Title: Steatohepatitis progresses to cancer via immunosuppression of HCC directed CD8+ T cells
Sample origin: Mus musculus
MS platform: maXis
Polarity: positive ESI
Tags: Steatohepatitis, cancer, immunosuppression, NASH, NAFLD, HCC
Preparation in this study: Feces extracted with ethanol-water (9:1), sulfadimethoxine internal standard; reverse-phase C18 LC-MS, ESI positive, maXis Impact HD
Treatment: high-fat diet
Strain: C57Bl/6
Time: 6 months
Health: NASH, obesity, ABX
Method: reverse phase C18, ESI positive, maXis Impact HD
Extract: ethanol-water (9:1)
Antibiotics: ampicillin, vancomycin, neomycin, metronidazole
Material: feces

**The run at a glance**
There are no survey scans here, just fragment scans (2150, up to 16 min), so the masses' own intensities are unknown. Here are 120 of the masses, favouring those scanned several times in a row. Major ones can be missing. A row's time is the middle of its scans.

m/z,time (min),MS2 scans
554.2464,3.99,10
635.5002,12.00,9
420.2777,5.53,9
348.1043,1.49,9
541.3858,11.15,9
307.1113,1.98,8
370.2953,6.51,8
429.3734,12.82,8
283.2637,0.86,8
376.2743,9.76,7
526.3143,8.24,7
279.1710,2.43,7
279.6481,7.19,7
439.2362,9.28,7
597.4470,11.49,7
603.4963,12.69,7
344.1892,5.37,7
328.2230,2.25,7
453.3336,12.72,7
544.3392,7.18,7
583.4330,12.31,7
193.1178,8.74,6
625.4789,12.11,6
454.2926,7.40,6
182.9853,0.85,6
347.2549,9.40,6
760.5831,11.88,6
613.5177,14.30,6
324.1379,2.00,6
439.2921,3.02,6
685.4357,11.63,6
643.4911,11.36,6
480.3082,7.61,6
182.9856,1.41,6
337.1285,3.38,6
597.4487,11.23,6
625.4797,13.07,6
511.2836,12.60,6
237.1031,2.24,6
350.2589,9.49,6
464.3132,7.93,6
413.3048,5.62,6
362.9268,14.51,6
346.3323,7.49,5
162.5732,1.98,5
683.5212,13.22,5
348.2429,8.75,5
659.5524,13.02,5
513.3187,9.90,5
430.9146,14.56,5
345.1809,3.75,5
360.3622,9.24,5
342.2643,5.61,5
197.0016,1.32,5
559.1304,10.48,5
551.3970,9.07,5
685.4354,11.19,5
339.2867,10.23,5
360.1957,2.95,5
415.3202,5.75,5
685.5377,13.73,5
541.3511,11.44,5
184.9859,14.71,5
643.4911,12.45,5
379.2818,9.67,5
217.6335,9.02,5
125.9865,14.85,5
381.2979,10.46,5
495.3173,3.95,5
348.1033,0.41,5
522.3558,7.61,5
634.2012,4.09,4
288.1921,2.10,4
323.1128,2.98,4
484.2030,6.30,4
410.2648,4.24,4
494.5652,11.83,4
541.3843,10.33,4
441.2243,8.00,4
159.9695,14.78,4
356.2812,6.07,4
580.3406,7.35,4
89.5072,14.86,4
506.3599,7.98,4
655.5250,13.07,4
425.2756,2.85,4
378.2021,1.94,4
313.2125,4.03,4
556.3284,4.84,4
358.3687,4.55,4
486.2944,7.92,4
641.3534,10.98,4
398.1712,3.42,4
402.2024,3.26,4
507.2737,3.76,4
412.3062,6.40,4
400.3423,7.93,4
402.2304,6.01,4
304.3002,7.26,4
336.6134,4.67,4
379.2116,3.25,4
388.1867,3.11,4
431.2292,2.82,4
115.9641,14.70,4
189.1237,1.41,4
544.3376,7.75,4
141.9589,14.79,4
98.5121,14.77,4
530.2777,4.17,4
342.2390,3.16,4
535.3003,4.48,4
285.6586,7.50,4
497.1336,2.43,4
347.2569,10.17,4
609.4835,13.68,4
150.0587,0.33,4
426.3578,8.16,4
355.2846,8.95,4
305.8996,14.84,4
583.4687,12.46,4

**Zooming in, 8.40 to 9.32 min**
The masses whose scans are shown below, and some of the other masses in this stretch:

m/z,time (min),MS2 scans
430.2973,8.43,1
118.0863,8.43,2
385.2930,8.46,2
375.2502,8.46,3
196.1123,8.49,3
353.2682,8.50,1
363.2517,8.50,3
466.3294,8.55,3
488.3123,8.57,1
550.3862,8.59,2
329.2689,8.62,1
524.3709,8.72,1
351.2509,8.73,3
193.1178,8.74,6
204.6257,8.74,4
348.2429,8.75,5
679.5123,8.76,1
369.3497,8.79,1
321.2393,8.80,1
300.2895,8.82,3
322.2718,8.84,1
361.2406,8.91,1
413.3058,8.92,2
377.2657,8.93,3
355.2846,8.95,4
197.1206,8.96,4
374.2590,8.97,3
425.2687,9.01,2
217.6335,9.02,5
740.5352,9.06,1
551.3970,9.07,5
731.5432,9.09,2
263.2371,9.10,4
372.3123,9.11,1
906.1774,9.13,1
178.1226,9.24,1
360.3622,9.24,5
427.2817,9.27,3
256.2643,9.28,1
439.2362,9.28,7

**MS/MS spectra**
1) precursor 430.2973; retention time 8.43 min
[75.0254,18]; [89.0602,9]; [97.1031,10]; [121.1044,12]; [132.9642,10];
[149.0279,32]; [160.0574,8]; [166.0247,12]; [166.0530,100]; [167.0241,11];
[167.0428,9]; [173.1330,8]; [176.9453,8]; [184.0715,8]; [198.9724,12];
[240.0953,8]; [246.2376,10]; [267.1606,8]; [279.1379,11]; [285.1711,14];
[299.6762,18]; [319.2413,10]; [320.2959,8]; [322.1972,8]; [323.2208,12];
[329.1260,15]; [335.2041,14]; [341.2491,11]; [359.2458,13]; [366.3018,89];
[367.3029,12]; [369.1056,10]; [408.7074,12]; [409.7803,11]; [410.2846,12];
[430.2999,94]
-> Likely formula C23H43NO4S ([M+H]+, ion C23H44NO4S+). Confidence 0.91. Likely class: Carboxylic acids and derivatives. A better scan would help confirm this.
Peaks: 430.2999 precursor; 366.3018 C22H40NO3+ (loss of CH4OS); 341.2491 C20H37O2S+ (loss of C3H7NO2); 335.2041 C20H31O2S+; 323.2208 C19H31O4+; 320.2959 C21H38NO+; 173.1330 C13H17+; 166.0530 C5H12NO3S+; 149.0279 C5H9O3S+; 75.0254 C3H7S+

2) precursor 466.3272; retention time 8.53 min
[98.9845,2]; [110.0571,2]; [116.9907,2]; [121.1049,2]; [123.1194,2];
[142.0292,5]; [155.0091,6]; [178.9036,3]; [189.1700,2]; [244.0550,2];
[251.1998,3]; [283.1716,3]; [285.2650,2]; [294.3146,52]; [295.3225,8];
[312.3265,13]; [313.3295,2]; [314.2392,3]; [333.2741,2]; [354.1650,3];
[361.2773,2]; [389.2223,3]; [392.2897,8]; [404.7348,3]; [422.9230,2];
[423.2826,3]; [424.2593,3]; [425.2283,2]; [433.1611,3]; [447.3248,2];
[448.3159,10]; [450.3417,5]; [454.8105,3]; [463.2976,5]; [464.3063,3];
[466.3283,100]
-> Tentatively the lipid LPE O-18:1 (C23H48NO6P, [M+H]+). Confidence 0.58.
Peaks: 466.3283 precursor; 448.3159 C23H47NO5P+ (loss of H2O); 423.2826 C21H44O6P+ (loss of C2H5N); 392.2897 C20H43NO4P+ (loss of C3H6O2); 361.2773 C23H37O3+; 312.3265 C20H42NO+; 294.3146 C20H40N+; 251.1998 C16H27O2+; 155.0091 C3H8O5P+; 98.9845 H4O4P+

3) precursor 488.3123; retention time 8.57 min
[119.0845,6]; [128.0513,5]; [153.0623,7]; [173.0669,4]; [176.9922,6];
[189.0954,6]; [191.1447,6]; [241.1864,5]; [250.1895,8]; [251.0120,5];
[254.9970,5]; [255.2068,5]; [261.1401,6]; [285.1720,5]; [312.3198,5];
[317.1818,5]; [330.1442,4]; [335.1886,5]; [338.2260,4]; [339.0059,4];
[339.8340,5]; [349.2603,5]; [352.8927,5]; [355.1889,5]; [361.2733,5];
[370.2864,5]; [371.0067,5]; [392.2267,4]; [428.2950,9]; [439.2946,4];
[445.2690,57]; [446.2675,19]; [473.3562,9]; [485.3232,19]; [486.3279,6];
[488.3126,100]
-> Appears at about the same time as scan 2, and the two masses fit one molecule, C23H48NO6P, as [M+H]+ there and [M+Na]+ here. Tentatively the lipid LPE O-18:1 (C23H48NO6P, [M+Na]+). Confidence 0.52.
Peaks: 488.3126 precursor; 446.2675 C20H42NNaO6P+ (loss of C3H6); 445.2690 C21H43NaO6P+ (loss of C2H5N); 330.1442 C13H26NNaO5P+; 191.1447 C13H19O+; 176.9922 C3H7NaO5P+

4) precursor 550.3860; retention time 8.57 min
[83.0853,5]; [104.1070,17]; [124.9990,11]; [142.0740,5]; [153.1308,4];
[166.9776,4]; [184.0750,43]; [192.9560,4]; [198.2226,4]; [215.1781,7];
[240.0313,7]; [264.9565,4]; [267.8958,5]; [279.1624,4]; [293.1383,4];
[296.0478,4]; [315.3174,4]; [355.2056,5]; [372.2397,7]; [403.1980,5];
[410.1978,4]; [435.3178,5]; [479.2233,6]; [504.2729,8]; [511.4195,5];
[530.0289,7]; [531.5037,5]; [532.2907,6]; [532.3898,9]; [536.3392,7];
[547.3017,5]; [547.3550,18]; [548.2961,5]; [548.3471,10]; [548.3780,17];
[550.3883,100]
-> Fragments are those of a lysophosphatidylcholine. Mass fits LPC 20:1, C28H56NO7P, as [M+H]+.
Peaks: 550.3883 precursor; 215.1781 C16H23+; 198.2226 C13H28N+; 124.9990 C2H6O4P+; 104.1070 C5H14NO+; 83.0853 C6H11+

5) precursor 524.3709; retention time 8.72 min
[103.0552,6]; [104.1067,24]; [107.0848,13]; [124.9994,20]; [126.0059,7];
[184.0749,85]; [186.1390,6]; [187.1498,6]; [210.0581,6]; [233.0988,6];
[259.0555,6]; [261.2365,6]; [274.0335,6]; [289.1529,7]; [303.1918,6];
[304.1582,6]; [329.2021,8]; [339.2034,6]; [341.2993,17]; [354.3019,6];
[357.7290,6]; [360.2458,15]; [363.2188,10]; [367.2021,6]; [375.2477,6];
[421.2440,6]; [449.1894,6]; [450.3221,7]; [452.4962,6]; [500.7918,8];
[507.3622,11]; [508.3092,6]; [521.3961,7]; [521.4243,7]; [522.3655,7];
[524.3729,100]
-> Level 3: LPC 18:0 | C26H54NO7P | [M+H]+.
Peaks: 354.3019 C21H40NO3+; 187.1498 C14H19+; 124.9994 C2H6O4P+; 107.0848 C8H11+; 104.1067 C5H14NO+; 103.0552 C8H7+

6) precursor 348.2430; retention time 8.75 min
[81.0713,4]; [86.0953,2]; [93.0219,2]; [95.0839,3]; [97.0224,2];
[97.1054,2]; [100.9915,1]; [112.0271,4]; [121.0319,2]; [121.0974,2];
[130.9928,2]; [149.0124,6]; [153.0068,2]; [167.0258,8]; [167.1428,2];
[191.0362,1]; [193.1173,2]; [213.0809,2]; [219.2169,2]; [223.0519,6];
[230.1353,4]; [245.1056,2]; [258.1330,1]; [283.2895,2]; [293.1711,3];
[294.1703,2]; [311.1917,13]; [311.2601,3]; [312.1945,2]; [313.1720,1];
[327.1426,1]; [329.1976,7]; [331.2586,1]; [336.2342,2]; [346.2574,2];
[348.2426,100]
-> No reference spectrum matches. Formula: undetermined. Low-mass fragments fit 86.0953 C5H12N+, 81.0713 C6H9+.

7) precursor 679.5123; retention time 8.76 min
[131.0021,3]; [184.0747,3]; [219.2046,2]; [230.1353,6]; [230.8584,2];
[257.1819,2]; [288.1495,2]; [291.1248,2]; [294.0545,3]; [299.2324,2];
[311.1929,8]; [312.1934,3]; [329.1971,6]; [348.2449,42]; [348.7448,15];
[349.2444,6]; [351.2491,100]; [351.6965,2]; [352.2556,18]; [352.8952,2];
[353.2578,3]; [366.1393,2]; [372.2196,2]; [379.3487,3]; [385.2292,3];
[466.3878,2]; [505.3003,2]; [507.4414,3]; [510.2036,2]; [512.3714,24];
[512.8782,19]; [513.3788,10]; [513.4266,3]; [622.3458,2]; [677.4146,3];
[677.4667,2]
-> Ion formula probably C38H72NaO8+. This ion alone may not settle the call. Confidence 0.81.
Peaks: 329.1971 C17H29O6+

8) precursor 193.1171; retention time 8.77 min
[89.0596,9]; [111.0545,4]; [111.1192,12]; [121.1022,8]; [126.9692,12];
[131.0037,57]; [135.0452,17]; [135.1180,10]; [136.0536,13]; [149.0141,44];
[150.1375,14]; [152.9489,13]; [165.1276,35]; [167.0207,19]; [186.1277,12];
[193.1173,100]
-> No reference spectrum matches. Formula: undetermined. Low-mass fragments fit 89.0596 C4H9O2+.

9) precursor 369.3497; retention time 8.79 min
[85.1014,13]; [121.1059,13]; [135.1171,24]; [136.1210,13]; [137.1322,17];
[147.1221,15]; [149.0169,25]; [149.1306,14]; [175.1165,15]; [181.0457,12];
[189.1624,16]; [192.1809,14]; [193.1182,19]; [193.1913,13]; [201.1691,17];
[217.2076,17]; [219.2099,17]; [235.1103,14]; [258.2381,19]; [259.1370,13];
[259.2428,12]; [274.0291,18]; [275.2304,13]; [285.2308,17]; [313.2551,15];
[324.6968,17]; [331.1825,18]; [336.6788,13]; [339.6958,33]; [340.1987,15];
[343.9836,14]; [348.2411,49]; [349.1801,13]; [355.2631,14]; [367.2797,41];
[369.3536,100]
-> Ion formula probably C27H45+. A better scan would help confirm this. Some main peaks are unassigned, so the spectrum may be mixed.

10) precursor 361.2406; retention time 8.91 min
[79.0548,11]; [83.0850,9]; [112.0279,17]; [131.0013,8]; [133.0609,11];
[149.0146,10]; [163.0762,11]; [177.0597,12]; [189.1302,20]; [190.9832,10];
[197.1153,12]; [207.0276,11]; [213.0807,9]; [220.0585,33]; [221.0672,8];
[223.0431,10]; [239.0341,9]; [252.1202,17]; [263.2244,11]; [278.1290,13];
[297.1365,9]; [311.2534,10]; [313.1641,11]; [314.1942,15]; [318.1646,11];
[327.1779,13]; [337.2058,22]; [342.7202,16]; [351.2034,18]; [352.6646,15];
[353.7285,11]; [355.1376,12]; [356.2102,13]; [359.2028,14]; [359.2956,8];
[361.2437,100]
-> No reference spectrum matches. Formula: undetermined. Low-mass fragments fit 83.0850 C6H11+, 79.0548 C6H7+.

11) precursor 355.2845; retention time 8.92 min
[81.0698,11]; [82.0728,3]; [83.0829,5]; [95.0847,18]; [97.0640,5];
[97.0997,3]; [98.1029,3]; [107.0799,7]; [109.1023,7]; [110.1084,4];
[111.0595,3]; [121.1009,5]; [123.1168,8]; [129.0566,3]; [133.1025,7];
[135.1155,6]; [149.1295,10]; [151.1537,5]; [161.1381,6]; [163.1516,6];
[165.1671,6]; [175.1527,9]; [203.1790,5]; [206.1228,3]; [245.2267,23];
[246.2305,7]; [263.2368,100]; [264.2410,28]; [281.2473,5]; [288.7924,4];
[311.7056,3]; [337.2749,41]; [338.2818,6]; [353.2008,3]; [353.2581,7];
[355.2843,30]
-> [M+H]+ of C21H38O4. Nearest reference: MG 18:2; the fit is partial. (monoacylglycerol).
Peaks: 355.2843 precursor; 337.2749 C21H37O3+ (loss of H2O); 281.2473 C18H33O2+ (loss of C3H6O2); 263.2368 C18H31O+ (loss of C3H8O3); 245.2267 C18H29+; 135.1155 C10H15+; 133.1025 C10H13+; 123.1168 C9H15+; 121.1009 C9H13+; 109.1023 C8H13+; 97.0997 C7H13+; 97.0640 C6H9O+; 95.0847 C7H11+; 81.0698 C6H9+

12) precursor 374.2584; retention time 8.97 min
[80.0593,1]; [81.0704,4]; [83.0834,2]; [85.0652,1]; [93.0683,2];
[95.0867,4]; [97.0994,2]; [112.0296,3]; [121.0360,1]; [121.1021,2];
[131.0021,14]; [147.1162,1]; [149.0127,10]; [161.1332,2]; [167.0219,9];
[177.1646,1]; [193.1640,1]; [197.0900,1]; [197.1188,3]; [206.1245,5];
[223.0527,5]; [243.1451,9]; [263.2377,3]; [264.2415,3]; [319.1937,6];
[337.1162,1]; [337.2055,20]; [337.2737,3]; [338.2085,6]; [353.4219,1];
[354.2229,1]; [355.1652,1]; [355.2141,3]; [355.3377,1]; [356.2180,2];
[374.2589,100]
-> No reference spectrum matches. Formula: undetermined. Low-mass fragments fit 121.1021 C9H13+, 97.0994 C7H13+, 95.0867 C7H11+, 81.0704 C6H9+.

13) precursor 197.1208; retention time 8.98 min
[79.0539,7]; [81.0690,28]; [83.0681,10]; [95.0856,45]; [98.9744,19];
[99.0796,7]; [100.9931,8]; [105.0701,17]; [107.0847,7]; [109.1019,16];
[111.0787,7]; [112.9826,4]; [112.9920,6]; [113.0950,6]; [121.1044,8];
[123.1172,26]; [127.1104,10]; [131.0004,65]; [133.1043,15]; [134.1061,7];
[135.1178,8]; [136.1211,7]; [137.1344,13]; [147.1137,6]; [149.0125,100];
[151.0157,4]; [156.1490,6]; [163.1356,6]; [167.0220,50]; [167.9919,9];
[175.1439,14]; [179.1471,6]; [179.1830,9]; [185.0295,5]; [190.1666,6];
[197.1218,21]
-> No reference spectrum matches. Formula: undetermined. Losses from the precursor: CH2O2 + H2O to 133.1043.

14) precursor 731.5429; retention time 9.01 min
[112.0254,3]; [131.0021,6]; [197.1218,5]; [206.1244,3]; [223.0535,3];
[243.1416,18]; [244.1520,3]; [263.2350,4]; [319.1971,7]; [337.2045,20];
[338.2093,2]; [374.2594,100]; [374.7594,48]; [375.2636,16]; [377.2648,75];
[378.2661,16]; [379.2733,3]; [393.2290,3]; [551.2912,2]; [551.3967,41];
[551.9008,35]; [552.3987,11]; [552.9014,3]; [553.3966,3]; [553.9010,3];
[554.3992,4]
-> Ion formula C42H76NaO8+; adduct and structure open. Confidence 0.90.
Peaks: 337.2045 C19H29O5+

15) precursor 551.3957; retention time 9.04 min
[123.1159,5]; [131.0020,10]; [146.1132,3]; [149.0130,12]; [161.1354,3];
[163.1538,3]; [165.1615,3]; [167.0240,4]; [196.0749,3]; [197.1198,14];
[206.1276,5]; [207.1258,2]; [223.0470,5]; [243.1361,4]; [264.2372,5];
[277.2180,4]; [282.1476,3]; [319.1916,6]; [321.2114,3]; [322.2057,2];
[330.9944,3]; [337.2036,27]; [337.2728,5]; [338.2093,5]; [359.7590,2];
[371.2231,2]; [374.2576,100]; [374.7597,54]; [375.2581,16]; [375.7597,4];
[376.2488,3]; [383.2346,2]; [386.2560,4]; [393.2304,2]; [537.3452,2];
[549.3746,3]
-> Ion formula probably C31H56N2O4P+. This ion alone may not settle the call. Confidence 0.51.
Peaks: 123.1159 C9H15+

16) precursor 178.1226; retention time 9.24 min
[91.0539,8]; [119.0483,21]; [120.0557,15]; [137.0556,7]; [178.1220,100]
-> Ion formula C11H16NO+; adduct and structure open. Confidence 0.99.
Peaks: 178.1220 precursor; 119.0483 C8H7O+ (loss of C3H9N); 91.0539 C7H7+ (loss of C4H9NO)

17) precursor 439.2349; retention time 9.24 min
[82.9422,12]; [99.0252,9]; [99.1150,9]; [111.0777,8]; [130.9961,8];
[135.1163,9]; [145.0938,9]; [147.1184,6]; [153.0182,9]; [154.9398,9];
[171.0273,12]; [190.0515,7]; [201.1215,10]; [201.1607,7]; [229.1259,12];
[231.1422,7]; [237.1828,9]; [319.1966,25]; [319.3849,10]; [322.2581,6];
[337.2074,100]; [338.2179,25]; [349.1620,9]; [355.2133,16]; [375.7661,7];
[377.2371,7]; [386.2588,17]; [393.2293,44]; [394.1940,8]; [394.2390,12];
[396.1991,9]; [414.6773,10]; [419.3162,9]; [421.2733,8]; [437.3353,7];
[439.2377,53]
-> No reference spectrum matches. Formula: undetermined. Losses from the precursor: CH2O2 to 393.2293. Low-mass fragments fit 99.1150 C7H15+.

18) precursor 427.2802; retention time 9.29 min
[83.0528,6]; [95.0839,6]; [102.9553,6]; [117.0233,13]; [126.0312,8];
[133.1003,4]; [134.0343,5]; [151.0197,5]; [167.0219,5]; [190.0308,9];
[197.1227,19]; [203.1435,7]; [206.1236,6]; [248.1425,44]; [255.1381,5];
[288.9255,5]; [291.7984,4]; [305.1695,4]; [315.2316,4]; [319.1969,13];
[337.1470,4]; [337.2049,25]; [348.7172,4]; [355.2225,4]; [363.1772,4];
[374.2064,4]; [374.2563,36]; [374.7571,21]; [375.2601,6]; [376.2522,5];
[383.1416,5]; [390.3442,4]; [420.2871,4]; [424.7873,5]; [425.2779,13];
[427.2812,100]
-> Ion formula C25H40NaO4+; adduct and structure open. This ion alone may not settle the call.

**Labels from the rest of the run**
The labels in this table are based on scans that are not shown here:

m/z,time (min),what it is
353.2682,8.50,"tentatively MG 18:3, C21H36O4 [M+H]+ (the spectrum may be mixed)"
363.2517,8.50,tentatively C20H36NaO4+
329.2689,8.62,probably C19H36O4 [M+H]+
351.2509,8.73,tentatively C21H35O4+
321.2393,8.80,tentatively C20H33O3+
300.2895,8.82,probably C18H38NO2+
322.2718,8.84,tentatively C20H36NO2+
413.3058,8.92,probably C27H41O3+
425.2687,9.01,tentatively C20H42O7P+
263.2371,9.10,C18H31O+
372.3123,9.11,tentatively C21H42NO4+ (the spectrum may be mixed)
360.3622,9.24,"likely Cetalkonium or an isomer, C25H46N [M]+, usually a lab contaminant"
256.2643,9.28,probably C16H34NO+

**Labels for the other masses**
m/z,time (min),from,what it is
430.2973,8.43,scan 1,probably C23H43NO4S [M+H]+
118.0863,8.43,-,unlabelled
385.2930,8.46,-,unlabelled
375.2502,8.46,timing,probably [M+Na]+ of the molecule that gives 353.2682 (tentatively MG 18:3)
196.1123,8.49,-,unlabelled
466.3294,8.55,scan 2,"tentatively LPE O-18:1, C23H48NO6P [M+H]+"
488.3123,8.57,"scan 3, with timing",probably [M+Na]+ of the molecule that gives 466.3294 (tentatively LPE O-18:1)
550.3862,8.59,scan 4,"LPC 20:1, C28H56NO7P [M+H]+"
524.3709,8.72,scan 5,"LPC 18:0, C26H54NO7P [M+H]+"
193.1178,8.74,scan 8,unlabelled
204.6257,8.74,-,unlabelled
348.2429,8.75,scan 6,unlabelled
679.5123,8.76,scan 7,tentatively C38H72NaO8+
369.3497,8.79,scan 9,tentatively C27H45+ (the spectrum may be mixed)
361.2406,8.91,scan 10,unlabelled
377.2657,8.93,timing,probably [M+Na]+ of the molecule that gives 355.2846 (tentatively MG 18:2 or an isomer)
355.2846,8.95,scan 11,"tentatively MG 18:2 or an isomer, C21H38O4 [M+H]+"
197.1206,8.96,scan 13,unlabelled
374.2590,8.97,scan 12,unlabelled
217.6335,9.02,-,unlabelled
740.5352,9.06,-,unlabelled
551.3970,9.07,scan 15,tentatively C31H56N2O4P+
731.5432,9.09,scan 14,C42H76NaO8+
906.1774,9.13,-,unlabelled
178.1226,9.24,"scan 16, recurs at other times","C11H16NO+ (perhaps background, or a peak's tail)"
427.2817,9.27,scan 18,probably C25H40NaO4+
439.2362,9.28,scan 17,unlabelled

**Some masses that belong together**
- At 8.50 min, 2 masses probably come from one molecule, tentatively MG 18:3 (C21H36O4): 353.2682 [M+H]+ and 375.2502 [M+Na]+.
- At 8.55 min, 2 masses probably come from one molecule, tentatively LPE O-18:1 (C23H48NO6P): 466.3294 [M+H]+ and 488.3123 [M+Na]+.
- At 8.95 min, 2 masses probably come from one molecule, tentatively MG 18:2 or an isomer (C21H38O4): 355.2846 [M+H]+ and 377.2657 [M+Na]+.